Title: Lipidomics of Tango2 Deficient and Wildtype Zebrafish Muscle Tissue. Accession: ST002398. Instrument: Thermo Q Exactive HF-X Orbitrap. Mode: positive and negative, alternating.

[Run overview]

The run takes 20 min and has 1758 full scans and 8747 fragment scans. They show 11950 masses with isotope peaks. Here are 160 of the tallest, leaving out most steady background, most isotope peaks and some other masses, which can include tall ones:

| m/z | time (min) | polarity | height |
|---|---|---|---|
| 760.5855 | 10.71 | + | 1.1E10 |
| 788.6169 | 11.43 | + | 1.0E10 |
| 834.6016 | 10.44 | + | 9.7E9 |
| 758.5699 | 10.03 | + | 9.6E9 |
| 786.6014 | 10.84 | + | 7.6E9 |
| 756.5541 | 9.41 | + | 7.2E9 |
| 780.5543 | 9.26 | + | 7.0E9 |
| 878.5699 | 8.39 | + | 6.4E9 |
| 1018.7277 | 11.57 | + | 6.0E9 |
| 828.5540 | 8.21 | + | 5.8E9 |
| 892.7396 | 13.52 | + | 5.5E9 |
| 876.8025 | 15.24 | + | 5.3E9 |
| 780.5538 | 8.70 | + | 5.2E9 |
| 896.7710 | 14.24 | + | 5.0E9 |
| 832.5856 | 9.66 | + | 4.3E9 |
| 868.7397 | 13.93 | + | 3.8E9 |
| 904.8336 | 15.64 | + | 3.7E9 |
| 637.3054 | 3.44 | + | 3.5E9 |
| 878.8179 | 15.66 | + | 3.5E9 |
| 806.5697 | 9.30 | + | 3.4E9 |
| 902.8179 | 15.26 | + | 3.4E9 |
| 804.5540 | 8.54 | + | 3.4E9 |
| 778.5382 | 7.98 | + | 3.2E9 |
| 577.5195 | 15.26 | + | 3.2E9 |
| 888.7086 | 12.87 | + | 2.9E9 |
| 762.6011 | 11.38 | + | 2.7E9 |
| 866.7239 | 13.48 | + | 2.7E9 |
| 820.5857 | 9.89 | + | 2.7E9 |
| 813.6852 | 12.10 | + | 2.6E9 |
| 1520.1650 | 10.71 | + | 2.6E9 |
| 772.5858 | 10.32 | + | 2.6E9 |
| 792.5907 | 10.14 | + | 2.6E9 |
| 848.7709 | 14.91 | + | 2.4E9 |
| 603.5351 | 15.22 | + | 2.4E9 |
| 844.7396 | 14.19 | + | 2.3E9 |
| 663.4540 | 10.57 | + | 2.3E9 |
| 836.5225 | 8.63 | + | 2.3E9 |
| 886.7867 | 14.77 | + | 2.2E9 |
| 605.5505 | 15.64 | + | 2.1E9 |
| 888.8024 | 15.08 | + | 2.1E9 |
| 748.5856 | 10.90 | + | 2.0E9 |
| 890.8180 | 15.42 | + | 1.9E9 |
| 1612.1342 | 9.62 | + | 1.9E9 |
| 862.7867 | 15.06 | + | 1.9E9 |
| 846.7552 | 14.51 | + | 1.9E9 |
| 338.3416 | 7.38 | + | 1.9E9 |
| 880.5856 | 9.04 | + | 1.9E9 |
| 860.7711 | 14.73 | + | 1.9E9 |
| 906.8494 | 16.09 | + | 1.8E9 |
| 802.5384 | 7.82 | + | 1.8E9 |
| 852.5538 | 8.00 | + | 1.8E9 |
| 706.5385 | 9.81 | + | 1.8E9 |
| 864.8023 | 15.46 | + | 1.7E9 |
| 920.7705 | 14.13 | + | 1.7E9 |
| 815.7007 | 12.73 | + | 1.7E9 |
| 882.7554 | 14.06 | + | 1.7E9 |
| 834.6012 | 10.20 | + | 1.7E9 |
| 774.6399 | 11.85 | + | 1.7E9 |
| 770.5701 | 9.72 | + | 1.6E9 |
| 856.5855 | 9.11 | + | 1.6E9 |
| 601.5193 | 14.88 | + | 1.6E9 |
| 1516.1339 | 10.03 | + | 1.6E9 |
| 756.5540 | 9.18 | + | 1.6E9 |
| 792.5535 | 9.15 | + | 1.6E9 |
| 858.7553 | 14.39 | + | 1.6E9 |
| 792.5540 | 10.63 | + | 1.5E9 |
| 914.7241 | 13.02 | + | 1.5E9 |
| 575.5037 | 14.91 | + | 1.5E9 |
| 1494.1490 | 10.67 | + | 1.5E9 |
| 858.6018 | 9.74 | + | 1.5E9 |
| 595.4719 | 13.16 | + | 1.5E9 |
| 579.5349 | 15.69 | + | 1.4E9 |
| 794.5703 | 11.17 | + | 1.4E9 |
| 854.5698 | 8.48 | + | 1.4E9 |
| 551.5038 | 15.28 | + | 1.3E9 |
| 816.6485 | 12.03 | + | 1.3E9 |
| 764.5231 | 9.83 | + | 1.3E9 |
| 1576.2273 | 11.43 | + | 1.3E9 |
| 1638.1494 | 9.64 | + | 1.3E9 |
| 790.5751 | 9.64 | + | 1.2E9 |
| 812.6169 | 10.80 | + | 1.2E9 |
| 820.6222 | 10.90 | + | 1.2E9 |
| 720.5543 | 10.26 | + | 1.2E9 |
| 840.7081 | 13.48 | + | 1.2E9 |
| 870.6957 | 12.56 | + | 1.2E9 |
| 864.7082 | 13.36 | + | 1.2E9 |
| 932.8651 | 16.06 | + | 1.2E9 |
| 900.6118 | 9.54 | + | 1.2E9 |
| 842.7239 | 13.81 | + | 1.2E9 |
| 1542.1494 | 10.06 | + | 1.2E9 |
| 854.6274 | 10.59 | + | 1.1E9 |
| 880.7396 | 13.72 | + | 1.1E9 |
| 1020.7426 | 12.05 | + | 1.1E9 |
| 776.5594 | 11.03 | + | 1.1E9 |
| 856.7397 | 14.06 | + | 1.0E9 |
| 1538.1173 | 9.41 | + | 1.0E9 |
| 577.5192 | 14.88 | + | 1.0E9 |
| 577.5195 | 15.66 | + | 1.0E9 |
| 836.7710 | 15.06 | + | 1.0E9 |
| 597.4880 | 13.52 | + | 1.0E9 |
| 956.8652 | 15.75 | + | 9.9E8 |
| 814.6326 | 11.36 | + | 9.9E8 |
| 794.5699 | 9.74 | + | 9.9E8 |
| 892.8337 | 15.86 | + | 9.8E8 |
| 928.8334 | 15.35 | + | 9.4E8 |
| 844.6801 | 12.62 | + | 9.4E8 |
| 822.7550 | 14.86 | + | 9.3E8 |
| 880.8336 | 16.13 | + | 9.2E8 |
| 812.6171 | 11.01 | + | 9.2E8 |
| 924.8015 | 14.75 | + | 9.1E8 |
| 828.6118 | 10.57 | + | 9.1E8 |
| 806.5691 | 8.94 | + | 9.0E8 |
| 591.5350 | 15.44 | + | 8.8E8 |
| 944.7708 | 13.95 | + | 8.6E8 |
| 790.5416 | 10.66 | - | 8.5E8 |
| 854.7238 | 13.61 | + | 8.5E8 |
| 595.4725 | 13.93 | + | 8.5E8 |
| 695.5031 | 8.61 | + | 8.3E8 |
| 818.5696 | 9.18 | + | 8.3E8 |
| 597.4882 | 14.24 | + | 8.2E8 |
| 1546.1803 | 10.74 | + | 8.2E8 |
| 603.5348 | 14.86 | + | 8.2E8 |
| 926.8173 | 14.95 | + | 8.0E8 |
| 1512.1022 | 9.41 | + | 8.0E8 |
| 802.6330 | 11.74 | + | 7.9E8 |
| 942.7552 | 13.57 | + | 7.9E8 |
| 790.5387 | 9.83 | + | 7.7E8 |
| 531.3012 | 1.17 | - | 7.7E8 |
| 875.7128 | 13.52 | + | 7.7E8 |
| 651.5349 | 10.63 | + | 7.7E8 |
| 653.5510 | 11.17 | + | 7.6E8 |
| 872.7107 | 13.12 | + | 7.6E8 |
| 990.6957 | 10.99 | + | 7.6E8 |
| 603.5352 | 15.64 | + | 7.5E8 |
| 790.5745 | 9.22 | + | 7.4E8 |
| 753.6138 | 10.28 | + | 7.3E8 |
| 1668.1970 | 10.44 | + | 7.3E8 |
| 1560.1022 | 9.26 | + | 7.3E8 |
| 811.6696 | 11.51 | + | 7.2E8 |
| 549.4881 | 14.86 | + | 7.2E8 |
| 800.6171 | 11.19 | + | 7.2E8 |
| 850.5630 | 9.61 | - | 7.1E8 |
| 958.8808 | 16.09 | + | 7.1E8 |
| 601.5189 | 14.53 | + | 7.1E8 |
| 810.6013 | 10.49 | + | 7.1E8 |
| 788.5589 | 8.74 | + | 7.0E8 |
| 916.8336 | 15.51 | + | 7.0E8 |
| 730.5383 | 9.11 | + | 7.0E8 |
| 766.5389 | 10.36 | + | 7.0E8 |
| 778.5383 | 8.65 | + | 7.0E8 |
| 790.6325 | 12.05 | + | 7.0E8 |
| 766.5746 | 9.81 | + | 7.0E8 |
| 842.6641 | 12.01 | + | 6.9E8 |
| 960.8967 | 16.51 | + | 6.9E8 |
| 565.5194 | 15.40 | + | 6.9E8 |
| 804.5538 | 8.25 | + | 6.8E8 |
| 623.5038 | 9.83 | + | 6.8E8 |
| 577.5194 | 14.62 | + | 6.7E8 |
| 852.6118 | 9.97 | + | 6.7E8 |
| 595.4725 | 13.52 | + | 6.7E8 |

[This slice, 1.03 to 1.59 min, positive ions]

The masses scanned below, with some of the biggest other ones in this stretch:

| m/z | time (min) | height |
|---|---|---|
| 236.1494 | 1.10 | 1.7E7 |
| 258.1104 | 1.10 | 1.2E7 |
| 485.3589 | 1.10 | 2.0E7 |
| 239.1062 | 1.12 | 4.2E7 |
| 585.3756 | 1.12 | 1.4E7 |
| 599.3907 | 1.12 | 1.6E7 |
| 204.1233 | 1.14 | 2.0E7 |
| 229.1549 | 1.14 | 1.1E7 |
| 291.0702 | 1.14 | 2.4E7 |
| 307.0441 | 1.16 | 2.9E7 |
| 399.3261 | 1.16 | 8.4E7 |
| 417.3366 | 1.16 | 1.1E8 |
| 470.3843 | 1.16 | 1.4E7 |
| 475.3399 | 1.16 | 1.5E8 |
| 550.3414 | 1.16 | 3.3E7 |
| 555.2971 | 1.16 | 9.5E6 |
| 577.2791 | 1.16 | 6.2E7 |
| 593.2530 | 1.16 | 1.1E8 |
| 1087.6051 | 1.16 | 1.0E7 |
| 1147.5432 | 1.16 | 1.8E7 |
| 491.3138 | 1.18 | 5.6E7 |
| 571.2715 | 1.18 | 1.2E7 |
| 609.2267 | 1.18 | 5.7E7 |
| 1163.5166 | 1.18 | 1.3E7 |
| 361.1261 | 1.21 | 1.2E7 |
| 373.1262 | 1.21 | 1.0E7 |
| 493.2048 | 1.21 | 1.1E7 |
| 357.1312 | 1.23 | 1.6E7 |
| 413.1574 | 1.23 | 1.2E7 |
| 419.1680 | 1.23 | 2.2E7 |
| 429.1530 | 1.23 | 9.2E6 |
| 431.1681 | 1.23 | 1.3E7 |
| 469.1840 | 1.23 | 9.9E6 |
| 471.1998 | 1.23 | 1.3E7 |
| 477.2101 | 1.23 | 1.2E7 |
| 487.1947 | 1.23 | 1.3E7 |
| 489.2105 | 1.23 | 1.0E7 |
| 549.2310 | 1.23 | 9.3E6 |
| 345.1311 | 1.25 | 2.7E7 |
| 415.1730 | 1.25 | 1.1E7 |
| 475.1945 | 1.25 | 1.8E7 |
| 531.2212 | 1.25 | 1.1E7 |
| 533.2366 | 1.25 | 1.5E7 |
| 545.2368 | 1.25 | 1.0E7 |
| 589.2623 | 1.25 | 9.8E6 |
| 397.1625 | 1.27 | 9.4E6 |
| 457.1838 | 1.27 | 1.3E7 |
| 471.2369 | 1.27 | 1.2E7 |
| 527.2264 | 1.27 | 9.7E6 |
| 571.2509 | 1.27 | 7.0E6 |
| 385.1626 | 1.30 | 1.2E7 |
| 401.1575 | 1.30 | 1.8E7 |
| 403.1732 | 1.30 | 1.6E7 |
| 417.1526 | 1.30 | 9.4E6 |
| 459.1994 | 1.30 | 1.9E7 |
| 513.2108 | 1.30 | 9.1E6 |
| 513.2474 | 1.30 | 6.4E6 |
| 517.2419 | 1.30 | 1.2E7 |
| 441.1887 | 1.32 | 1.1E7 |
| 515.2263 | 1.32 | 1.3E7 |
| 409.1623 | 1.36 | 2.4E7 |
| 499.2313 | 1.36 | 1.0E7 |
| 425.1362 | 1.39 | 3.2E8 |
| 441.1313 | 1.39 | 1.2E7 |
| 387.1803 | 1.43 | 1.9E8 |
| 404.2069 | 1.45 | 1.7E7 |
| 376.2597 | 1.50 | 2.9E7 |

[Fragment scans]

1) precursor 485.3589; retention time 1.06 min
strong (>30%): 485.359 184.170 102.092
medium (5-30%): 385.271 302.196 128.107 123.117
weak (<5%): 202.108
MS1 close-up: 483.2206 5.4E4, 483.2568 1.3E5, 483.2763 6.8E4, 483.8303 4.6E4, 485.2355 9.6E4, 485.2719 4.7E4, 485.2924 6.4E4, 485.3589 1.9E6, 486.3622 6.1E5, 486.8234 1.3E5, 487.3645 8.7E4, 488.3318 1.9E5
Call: Ion C26H49N2O6+, likely [M+H]+ of C26H48N2O6; structure open. Estimated probability 0.99. Class: Piperidines.
Assigned peaks: 102.092 = C5H12NO+ | 123.117 = C9H15+ | 128.107 = C7H14NO+ | 184.170 = C11H22NO+ | 202.108 = C9H16NO4+ | 385.271 = C20H37N2O5+ | 485.359 = C26H49N2O6+ precursor
Structure candidates for C26H48N2O6 [M+H]+, most likely first: CC1(C)CC(OC(=O)CCC(=O)OC2CC(C)(C)N(CCO)C(C)(C)C2)CC(C)(C)N1CCO, p=0.49 | CCON1C(C)(C)CC(OC(=O)CCC(=O)OC2CC(C)(C)N(OCC)C(C)(C)C2)CC1(C)C, p=0.05 | something else, p=0.46

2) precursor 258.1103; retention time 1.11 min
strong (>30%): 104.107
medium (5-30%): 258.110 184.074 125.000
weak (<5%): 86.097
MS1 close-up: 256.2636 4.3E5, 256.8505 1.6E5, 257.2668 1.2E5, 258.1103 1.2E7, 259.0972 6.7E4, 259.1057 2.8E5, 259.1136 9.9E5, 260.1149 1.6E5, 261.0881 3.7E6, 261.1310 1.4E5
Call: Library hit: Glycero-3-phosphocholine; C8H20NO6P; [M+H]+; C[N+](C)(C)CCOP(=O)([O-])OCC(O)CO. (Glycerophospholipids).
Assigned peaks: 86.097 = C5H12N+ | 104.107 = C5H14NO+ | 125.000 = C2H6O4P+ | 184.074 = C5H15NO4P+ | 258.110 = C8H21NO6P+ precursor

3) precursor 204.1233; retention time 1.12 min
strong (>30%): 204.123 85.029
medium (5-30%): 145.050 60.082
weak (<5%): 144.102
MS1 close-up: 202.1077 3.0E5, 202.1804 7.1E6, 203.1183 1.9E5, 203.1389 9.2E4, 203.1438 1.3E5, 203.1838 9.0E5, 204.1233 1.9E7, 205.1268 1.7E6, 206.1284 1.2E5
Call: Ion formula C9H18NO4+; adduct and structure open. Estimated probability 1.00. Class: Carboxylic acids and derivatives.
Assigned peaks: 60.082 = C3H10N+ | 85.029 = C4H5O2+ | 144.102 = C7H14NO2+ | 145.050 = C6H9O4+ | 204.123 = C9H18NO4+ precursor

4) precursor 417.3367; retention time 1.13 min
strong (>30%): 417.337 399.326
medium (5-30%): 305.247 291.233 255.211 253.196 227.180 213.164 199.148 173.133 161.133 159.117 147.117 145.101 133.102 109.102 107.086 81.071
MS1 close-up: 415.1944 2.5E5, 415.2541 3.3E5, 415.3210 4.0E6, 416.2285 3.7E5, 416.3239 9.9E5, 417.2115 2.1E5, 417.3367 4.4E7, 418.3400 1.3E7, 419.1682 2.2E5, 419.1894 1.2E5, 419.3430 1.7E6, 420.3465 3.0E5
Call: Ion formula C27H45O3+; adduct and structure open. Estimated probability 1.00. Class: Steroids and steroid derivatives. May be an in-source fragment.
Assigned peaks: 81.071 = C6H9+ | 107.086 = C8H11+ | 109.102 = C8H13+ | 133.102 = C10H13+ | 145.101 = C11H13+ | 147.117 = C11H15+ | 159.117 = C12H15+ | 161.133 = C12H17+ | 173.133 = C13H17+ | 199.148 = C15H19+ | 213.164 = C16H21+ | 227.180 = C17H23+ | 255.211 = C19H27+ | 291.233 = C19H31O2+ | 399.326 = C27H43O2+ | 417.337 = C27H45O3+ precursor

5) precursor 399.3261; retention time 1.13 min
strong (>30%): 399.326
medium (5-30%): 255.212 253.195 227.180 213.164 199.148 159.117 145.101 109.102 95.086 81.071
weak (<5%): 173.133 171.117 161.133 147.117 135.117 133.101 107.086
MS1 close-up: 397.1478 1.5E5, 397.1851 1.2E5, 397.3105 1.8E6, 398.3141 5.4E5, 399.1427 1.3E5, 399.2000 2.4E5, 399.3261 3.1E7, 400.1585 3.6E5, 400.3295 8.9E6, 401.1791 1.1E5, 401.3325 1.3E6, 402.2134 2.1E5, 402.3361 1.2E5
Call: Elutes with scan 4, which has this ion among its fragments, so it may be a piece broken off in the ion source. Going by this scan only: Ion formula C27H43O2+; adduct and structure open. Estimated probability 1.00. Class: Steroids and steroid derivatives. May be an in-source fragment.
Assigned peaks: 81.071 = C6H9+ | 95.086 = C7H11+ | 107.086 = C8H11+ | 109.102 = C8H13+ | 133.101 = C10H13+ | 135.117 = C10H15+ | 145.101 = C11H13+ | 147.117 = C11H15+ | 159.117 = C12H15+ | 161.133 = C12H17+ | 171.117 = C13H15+ | 173.133 = C13H17+ | 199.148 = C15H19+ | 213.164 = C16H21+ | 227.180 = C17H23+ | 253.195 = C19H25+ | 255.212 = C19H27+ | 399.326 = C27H43O2+ precursor

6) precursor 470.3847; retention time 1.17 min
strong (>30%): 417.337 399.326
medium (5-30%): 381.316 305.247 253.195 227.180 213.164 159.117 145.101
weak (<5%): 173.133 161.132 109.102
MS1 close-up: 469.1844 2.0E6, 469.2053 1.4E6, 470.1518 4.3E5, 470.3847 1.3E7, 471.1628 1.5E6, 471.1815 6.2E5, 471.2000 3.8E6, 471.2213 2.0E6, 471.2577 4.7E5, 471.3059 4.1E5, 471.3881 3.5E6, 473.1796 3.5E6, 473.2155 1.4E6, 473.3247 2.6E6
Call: [M+NH4]+ of C27H48O5: Latimerol, CC(CCCC(CO)CO)C1CCC2C3C(O)CC4CC(O)CCC4(C)C3CC(O)C12C, or an isomer much like it. Estimated probability 0.92. Class: Steroids and steroid derivatives.
Assigned peaks: 109.102 = C8H13+ | 159.117 = C12H15+ | 161.132 = C12H17+ | 173.133 = C13H17+ | 213.164 = C16H21+ | 227.180 = C17H23+ | 253.195 = C19H25+ | 381.316 = C27H41O+ | 417.337 = C27H45O3+
Structure candidates for C27H48O5 [M+NH4]+, most likely first: Latimerol, CC(CCCC(CO)CO)C1CCC2C3C(O)CC4CC(O)CCC4(C)C3CC(O)C12C, p=0.14 | something else, p=0.86

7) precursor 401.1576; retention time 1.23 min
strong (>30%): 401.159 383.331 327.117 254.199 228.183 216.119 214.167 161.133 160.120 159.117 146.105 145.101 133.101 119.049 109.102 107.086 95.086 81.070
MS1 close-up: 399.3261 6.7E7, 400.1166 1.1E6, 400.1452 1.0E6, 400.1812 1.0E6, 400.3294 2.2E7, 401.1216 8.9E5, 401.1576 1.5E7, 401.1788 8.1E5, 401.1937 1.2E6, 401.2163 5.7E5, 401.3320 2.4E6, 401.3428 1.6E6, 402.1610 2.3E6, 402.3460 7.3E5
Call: Tentative composition C20H26NaO7+. A better scan would help confirm this. Estimated probability 0.82.
Assigned peaks: 81.070 = C6H9+ | 95.086 = C7H11+ | 107.086 = C8H11+ | 109.102 = C8H13+ | 119.049 = C8H7O+ | 133.101 = C10H13+ | 145.101 = C11H13+ | 159.117 = C12H15+ | 161.133 = C12H17+ | 401.159 = C20H26NaO7+ precursor

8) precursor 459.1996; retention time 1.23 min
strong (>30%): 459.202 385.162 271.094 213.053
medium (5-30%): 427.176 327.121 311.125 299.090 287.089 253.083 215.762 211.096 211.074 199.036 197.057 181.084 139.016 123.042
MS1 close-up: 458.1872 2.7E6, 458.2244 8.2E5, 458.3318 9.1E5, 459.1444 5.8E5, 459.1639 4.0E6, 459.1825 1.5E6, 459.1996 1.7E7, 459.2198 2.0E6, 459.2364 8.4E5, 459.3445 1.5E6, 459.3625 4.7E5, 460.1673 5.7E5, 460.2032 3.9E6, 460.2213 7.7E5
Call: No confident match or formula.

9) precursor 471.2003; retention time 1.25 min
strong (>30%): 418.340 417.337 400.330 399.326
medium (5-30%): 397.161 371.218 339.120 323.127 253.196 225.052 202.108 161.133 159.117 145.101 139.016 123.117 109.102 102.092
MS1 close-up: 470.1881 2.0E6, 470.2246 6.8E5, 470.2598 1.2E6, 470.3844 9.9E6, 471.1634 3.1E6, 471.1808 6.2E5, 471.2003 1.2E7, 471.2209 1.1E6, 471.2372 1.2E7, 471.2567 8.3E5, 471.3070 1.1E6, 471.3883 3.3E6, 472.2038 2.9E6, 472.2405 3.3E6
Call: Fragments with one fitting formula: 161.133 C12H17+, 159.117 C12H15+, 145.101 C11H13+, 123.117 C9H15+, 109.102 C8H13+, 102.092 C5H12NO+. The spectrum may be mixed.

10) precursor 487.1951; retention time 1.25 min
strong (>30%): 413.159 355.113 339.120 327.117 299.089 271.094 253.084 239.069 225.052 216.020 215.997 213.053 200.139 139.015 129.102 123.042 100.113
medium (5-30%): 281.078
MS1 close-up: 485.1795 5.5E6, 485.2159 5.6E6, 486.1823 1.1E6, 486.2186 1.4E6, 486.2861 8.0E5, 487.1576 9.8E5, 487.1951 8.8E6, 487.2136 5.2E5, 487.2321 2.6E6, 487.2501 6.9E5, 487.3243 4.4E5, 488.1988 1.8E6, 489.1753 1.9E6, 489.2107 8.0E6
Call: Fragments with one fitting formula: 129.102 C6H13N2O+, 100.113 C6H14N+.

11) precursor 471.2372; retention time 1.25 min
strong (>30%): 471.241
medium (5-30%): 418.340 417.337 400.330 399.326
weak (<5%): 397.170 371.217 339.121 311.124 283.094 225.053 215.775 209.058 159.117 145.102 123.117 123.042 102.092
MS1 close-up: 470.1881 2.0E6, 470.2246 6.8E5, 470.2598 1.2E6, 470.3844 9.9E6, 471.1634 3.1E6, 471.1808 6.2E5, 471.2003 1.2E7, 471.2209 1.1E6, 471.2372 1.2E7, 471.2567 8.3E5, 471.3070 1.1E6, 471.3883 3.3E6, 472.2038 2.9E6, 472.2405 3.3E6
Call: Fragments with one fitting formula: 145.102 C11H13+, 123.117 C9H15+, 102.092 C5H12NO+. The spectrum may be mixed.

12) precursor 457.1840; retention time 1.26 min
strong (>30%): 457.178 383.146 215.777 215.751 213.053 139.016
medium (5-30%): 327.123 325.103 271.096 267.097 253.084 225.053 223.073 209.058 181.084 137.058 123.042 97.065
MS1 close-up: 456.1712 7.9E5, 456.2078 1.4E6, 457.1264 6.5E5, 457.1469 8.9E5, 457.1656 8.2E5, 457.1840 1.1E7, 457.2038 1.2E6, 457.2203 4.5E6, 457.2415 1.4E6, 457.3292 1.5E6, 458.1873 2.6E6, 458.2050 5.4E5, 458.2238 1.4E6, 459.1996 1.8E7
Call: Tentative composition C23H30NaO8+. Estimated probability 0.51. The spectrum may be mixed.
Assigned peaks: 97.065 = C6H9O+ | 123.042 = C5H8NaO2+ | 137.058 = C6H10NaO2+ | 181.084 = C8H14NaO3+ | 209.058 = C12H10NaO2+ | 213.053 = C11H10NaO3+ | 225.053 = C12H10NaO3+ | 253.084 = C14H14NaO3+ | 271.096 = C14H16NaO4+ | 327.123 = C19H19O5+

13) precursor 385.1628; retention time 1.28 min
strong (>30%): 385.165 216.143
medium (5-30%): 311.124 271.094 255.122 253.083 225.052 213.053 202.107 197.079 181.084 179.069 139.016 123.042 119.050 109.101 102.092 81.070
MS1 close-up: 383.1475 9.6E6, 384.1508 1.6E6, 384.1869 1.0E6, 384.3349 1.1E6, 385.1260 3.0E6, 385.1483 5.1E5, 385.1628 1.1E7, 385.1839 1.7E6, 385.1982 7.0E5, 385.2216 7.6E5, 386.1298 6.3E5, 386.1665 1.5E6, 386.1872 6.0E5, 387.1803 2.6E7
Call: Fragments with one fitting formula: 109.101 C8H13+, 102.092 C5H12NO+, 81.070 C6H9+.

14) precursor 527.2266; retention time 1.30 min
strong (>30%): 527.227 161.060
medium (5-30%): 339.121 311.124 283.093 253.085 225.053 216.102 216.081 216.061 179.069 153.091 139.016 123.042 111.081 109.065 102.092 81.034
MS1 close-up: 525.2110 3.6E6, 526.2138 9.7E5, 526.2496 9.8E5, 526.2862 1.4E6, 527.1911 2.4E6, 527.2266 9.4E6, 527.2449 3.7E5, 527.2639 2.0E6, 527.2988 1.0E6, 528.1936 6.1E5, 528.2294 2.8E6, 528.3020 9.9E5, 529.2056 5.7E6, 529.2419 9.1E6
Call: Fragments with one fitting formula: 111.081 C7H11O+, 109.065 C7H9O+, 102.092 C5H12NO+, 81.034 C5H5O+.

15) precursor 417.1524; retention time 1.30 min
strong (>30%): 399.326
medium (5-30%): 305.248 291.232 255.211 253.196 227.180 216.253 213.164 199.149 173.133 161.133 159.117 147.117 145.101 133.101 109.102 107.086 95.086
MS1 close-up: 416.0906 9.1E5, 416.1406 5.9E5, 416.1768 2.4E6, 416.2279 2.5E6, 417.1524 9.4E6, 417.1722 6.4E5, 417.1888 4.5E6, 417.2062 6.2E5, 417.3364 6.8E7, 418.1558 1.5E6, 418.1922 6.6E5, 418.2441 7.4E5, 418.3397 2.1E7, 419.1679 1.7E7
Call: Fragments with one fitting formula: 173.133 C13H17+, 161.133 C12H17+, 159.117 C12H15+, 147.117 C11H15+, 145.101 C11H13+, 133.101 C10H13+, 109.102 C8H13+, 107.086 C8H11+, 95.086 C7H11+. The spectrum may be mixed.

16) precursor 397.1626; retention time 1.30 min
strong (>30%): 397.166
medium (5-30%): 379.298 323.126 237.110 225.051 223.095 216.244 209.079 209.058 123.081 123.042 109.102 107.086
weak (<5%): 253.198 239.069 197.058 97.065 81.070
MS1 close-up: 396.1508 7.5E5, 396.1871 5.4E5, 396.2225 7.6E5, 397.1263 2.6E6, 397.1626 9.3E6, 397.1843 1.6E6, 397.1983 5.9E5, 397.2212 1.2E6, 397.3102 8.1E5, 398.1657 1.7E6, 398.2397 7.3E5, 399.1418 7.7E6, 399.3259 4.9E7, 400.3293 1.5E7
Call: Tentative composition C21H26NaO6+. Estimated probability 0.61.
Assigned peaks: 81.070 = C6H9+ | 97.065 = C6H9O+ | 107.086 = C8H11+ | 109.102 = C8H13+ | 123.042 = C5H8NaO2+ | 123.081 = C8H11O+ | 197.058 = C11H10NaO2+ | 209.058 = C12H10NaO2+ | 209.079 = C9H14NaO4+ | 223.095 = C10H16NaO4+ | 237.110 = C11H18NaO4+ | 239.069 = C13H12NaO3+ | 397.166 = C21H26NaO6+ precursor

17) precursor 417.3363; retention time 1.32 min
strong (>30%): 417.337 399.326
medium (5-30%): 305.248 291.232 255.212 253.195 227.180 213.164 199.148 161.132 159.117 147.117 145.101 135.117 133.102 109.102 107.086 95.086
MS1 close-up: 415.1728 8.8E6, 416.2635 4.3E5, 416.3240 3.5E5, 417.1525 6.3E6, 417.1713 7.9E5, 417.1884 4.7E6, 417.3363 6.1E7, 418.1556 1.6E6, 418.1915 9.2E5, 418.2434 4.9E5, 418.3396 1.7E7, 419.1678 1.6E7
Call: Elutes with scan 6, and the two masses fit one molecule, C27H48O5, as [M+NH4]+ there and [M+H-2H2O]+ here. The ion is then C27H45O3+.

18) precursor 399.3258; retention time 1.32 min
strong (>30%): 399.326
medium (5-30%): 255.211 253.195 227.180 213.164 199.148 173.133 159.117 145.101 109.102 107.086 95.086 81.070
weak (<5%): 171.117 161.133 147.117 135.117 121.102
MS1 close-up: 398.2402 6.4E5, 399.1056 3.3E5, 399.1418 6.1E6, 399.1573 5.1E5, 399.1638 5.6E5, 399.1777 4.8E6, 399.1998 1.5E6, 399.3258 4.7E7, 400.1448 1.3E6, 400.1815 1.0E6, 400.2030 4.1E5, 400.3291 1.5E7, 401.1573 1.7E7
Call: Elutes with scan 4, whose fragments include this mass, so it may be a piece formed before the scan. From this scan alone: Ion formula C27H43O2+; adduct and structure open. Estimated probability 1.00. Class: Steroids and steroid derivatives. May be an in-source fragment.
Assigned peaks: 81.070 = C6H9+ | 95.086 = C7H11+ | 107.086 = C8H11+ | 109.102 = C8H13+ | 121.102 = C9H13+ | 135.117 = C10H15+ | 145.101 = C11H13+ | 147.117 = C11H15+ | 159.117 = C12H15+ | 161.133 = C12H17+ | 171.117 = C13H15+ | 173.133 = C13H17+ | 199.148 = C15H19+ | 213.164 = C16H21+ | 227.180 = C17H23+ | 253.195 = C19H25+ | 255.211 = C19H27+ | 399.326 = C27H43O2+ precursor

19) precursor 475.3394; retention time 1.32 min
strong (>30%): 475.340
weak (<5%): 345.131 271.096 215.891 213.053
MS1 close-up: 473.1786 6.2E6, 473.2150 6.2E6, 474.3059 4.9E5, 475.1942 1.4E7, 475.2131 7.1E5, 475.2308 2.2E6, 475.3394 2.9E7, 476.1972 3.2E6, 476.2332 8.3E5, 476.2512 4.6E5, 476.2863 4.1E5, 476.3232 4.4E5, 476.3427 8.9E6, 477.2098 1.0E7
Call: Comes out with scan 6, and the two masses fit one molecule, C27H48O5, as [M+NH4]+ there and [M+Na]+ here. The ion is then C27H48NaO5+.

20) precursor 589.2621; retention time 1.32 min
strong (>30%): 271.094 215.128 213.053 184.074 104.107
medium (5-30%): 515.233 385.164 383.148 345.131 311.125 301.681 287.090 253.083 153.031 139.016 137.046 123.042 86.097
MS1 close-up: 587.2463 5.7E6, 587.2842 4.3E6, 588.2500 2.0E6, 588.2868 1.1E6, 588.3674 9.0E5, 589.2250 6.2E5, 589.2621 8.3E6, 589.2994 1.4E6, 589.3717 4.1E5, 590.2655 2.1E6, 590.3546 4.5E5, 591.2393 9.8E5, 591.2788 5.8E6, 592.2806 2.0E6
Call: Tentative formulas, best first: C27H37N6O9+ 0.14. Fragments with one fitting formula: 153.031 C6H5N2O3+, 137.046 C5H5N4O+, 104.107 C5H14NO+, 86.097 C5H12N+.

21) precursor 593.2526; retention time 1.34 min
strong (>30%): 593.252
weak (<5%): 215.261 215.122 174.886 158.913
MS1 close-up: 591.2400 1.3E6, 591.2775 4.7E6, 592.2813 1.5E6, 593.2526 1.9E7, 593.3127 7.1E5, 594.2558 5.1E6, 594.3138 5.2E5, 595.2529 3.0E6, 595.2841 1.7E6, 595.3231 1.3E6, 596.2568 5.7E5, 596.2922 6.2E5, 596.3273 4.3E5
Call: Tentative composition C27H47KNaO8S+. Another ion of the same compound would help confirm this.

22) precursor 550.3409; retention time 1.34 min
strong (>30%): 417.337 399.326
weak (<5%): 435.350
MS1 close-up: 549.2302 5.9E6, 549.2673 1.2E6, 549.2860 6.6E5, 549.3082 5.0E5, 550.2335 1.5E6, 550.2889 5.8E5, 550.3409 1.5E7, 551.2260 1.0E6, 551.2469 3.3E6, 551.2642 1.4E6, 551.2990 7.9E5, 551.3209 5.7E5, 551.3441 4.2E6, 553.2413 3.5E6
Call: Ion formula C27H52NO8S+; adduct and structure open.

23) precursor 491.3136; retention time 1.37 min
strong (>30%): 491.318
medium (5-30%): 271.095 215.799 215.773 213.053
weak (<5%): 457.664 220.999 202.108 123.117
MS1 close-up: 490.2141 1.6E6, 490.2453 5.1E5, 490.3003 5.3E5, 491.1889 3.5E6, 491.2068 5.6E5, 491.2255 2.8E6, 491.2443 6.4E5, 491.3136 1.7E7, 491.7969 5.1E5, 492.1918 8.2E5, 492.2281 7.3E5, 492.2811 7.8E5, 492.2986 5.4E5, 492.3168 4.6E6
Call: Comes out with scan 6, and the two masses fit one molecule, C27H48O5, as [M+NH4]+ there and [M+K]+ here. The ion is then C27H48KO5+.

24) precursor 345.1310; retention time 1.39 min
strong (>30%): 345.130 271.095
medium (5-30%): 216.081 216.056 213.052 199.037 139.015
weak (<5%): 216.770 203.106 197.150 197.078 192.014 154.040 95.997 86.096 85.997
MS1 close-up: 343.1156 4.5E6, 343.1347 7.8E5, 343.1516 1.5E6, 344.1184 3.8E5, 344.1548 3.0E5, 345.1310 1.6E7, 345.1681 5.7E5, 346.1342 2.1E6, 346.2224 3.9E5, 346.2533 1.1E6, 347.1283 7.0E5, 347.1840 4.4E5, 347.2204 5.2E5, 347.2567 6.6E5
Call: Tentative composition C17H22NaO6+. Estimated probability 0.62.
Assigned peaks: 199.037 = C10H8NaO3+ | 213.052 = C11H10NaO3+ | 271.095 = C14H16NaO4+ | 345.130 = C17H22NaO6+ precursor

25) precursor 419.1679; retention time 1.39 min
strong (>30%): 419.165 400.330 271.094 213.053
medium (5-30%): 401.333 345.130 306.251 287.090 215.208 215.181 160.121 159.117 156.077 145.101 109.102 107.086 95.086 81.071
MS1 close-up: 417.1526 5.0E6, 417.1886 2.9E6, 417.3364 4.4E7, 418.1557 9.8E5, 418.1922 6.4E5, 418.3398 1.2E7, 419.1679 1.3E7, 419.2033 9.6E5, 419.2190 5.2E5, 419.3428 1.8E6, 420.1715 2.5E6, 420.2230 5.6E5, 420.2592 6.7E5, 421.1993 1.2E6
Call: Fragments with one fitting formula: 156.077 C6H10N3O2+, 109.102 C8H13+, 107.086 C8H11+, 95.086 C7H11+, 81.071 C6H9+.

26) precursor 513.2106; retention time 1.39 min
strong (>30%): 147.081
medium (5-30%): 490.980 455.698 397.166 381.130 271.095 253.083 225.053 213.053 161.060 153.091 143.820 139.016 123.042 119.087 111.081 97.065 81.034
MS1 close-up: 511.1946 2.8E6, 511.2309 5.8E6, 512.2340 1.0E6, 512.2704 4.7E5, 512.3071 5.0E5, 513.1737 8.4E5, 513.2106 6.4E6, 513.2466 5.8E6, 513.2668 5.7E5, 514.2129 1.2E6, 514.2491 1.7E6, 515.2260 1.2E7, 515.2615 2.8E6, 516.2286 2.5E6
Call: Fragments with one fitting formula: 111.081 C7H11O+, 97.065 C6H9O+, 81.034 C5H5O+. The spectrum may be mixed.

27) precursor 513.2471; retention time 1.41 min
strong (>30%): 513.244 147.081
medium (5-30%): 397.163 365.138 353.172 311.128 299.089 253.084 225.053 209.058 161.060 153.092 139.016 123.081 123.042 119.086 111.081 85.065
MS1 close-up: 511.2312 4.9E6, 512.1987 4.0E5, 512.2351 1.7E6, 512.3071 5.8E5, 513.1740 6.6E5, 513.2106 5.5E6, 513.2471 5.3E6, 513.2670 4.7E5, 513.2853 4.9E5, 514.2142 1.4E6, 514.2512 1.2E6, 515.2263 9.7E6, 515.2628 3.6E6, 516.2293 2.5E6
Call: Fragments with one fitting formula: 153.092 C9H13O2+, 123.081 C8H11O+, 119.086 C9H11+, 111.081 C7H11O+, 85.065 C5H9O+. The spectrum may be mixed.

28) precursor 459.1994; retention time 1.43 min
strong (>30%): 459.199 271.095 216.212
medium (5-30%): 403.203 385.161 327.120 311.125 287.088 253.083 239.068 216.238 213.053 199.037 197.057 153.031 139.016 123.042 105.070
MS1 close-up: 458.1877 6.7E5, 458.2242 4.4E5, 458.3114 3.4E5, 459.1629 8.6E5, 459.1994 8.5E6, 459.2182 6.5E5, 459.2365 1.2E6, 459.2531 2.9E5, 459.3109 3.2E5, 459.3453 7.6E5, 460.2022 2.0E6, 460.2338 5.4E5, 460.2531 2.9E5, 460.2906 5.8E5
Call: Tentative composition C23H32NaO8+. A better scan would help confirm this.

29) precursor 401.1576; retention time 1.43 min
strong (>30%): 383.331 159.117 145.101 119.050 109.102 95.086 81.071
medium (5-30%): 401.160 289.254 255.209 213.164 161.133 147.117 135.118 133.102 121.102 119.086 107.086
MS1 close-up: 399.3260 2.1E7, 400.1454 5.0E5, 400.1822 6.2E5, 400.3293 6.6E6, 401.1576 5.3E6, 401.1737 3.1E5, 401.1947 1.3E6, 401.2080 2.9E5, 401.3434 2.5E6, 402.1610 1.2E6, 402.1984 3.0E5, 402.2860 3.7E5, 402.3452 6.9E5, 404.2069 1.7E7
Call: Tentative composition C20H26NaO7+. A better scan would help confirm this. Estimated probability 0.82.
Assigned peaks: 81.071 = C6H9+ | 95.086 = C7H11+ | 107.086 = C8H11+ | 109.102 = C8H13+ | 119.050 = C8H7O+ | 119.086 = C9H11+ | 121.102 = C9H13+ | 133.102 = C10H13+ | 135.118 = C10H15+ | 145.101 = C11H13+ | 147.117 = C11H15+ | 159.117 = C12H15+ | 161.133 = C12H17+ | 213.164 = C16H21+ | 401.160 = C20H26NaO7+ precursor

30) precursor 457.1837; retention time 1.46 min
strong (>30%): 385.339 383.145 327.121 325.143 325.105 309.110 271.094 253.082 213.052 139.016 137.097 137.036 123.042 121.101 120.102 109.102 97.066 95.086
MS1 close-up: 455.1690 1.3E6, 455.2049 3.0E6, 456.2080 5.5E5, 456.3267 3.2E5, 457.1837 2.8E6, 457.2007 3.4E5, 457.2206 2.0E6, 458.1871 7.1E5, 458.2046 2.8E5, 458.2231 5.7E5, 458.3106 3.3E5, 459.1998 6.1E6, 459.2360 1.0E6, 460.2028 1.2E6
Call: Tentative composition C23H30NaO8+. Estimated probability 0.74.
Assigned peaks: 95.086 = C7H11+ | 97.066 = C6H9O+ | 109.102 = C8H13+ | 121.101 = C9H13+ | 123.042 = C5H8NaO2+ | 137.097 = C9H13O+ | 213.052 = C11H10NaO3+ | 271.094 = C14H16NaO4+ | 309.110 = C17H18NaO4+ | 325.143 = C18H22NaO4+ | 327.121 = C17H20NaO5+

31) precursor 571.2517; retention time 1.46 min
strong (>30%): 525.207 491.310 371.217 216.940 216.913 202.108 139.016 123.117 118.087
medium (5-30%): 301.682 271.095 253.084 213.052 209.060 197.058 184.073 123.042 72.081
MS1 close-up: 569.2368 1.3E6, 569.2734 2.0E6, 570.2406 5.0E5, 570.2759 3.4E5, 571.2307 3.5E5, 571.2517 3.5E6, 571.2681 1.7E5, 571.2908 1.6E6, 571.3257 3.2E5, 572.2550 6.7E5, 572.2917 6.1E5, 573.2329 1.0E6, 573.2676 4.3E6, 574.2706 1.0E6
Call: Fragments with one fitting formula: 123.117 C9H15+, 118.087 C5H12NO2+, 72.081 C4H10N+.

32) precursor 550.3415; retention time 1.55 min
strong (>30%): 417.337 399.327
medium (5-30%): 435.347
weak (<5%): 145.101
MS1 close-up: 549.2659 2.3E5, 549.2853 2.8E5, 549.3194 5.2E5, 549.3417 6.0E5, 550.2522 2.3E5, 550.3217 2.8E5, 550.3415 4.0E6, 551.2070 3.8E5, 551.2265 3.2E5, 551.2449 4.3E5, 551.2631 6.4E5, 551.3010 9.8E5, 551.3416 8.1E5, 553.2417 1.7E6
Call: Ion formula C27H52NO8S+; adduct and structure open.

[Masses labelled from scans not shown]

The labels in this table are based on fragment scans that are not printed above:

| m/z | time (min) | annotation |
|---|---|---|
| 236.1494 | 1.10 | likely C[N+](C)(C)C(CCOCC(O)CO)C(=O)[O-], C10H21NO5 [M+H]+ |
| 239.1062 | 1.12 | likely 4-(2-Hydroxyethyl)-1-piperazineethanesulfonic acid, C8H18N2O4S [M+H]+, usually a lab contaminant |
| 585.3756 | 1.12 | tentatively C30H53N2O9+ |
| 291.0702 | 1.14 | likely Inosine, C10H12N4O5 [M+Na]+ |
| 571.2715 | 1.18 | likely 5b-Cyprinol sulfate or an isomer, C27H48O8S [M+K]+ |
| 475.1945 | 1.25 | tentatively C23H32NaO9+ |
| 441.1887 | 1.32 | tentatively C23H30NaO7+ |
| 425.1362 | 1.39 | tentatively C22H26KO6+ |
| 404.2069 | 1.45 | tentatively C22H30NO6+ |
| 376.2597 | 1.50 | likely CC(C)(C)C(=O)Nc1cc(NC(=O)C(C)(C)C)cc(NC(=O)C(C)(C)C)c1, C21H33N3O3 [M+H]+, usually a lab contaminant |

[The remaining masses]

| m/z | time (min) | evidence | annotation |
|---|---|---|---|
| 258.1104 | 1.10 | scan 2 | putatively Glycero-3-phosphocholine, C8H20NO6P [M+H]+ |
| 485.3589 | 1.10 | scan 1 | probably C26H48N2O6 [M+H]+ |
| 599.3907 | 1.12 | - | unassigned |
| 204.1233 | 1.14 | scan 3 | C9H18NO4+ |
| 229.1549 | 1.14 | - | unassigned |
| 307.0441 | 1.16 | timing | probably [M+K]+ of the molecule that gives 291.0702 (likely Inosine) |
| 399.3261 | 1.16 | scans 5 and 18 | C27H43O2+ |
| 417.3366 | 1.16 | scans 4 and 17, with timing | probably [M+H-2H2O]+ of the molecule that gives 470.3843 (Latimerol or an isomer) |
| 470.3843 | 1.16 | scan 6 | Latimerol or an isomer, C27H48O5 [M+NH4]+ |
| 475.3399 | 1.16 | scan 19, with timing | probably [M+Na]+ of the molecule that gives 470.3843 (Latimerol or an isomer) |
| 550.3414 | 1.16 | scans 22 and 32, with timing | probably [M+NH4]+ of the molecule that gives 571.2715 (likely 5b-Cyprinol sulfate or an isomer) |
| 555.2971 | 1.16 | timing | probably [M+Na]+ of the molecule that gives 571.2715 (likely 5b-Cyprinol sulfate or an isomer) |
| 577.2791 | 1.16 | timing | probably [M+2Na-H]+ of the molecule that gives 571.2715 (likely 5b-Cyprinol sulfate or an isomer) |
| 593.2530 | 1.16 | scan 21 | tentatively C27H47KNaO8S+ |
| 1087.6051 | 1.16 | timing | probably [2M+Na]+ of the molecule that gives 571.2715 (likely 5b-Cyprinol sulfate or an isomer) |
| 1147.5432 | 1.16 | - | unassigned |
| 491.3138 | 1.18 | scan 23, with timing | probably [M+K]+ of the molecule that gives 470.3843 (Latimerol or an isomer) |
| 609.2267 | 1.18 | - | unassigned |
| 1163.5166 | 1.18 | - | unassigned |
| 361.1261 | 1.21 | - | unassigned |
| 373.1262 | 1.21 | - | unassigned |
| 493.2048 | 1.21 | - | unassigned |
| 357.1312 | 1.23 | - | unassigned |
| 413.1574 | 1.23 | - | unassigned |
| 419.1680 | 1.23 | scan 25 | unassigned |
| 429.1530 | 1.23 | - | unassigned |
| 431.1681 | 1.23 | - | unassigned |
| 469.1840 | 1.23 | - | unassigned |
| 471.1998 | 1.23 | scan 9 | unassigned |
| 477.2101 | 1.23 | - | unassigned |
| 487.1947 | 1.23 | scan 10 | unassigned |
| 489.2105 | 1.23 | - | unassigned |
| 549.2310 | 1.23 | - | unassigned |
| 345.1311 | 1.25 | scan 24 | tentatively C17H22NaO6+ |
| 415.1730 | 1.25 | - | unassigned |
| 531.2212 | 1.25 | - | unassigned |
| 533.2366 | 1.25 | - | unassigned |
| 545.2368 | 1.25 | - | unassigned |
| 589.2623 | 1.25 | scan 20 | unassigned |
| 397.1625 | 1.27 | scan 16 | tentatively C21H26NaO6+ |
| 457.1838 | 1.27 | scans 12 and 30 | tentatively C23H30NaO8+ (the spectrum may be mixed) |
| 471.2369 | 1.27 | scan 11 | unassigned |
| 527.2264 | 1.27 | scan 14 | unassigned |
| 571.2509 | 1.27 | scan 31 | unassigned |
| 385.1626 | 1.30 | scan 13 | unassigned |
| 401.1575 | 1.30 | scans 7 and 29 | tentatively C20H26NaO7+ |
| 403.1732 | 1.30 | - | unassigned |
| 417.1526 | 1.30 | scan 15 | unassigned |
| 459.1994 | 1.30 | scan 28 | tentatively C23H32NaO8+ |
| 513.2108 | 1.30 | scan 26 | unassigned |
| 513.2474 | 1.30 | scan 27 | unassigned |
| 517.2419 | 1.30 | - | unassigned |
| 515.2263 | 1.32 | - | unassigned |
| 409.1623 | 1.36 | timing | probably [M+Na]+ of the molecule that gives 425.1362 (tentatively C22H26O6) |
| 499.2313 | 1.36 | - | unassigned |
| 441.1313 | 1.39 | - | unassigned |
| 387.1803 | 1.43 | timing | probably [M+H]+ of the molecule that gives 425.1362 (tentatively C22H26O6) |

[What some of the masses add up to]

- At 1.14 min, 2 masses probably come from one molecule, likely Inosine (C10H12N4O5): 291.0702 [M+Na]+ and 307.0441 [M+K]+.
- At 1.16 min, 4 masses probably come from one molecule, Latimerol or an isomer (C27H48O5): 470.3843 [M+NH4]+, 475.3399 [M+Na]+, 491.3138 [M+K]+ and 417.3366 [M+H-2H2O]+.
- At 1.18 min, 5 masses probably come from one molecule, likely 5b-Cyprinol sulfate or an isomer (C27H48O8S): 571.2715 [M+K]+, 555.2971 [M+Na]+, 550.3414 [M+NH4]+, 577.2791 [M+2Na-H]+ and 1087.6051 [2M+Na]+.
- At 1.39 min, 3 masses probably come from one molecule, C22H26O6: 425.1362 [M+K]+, 387.1803 [M+H]+ and 409.1623 [M+Na]+.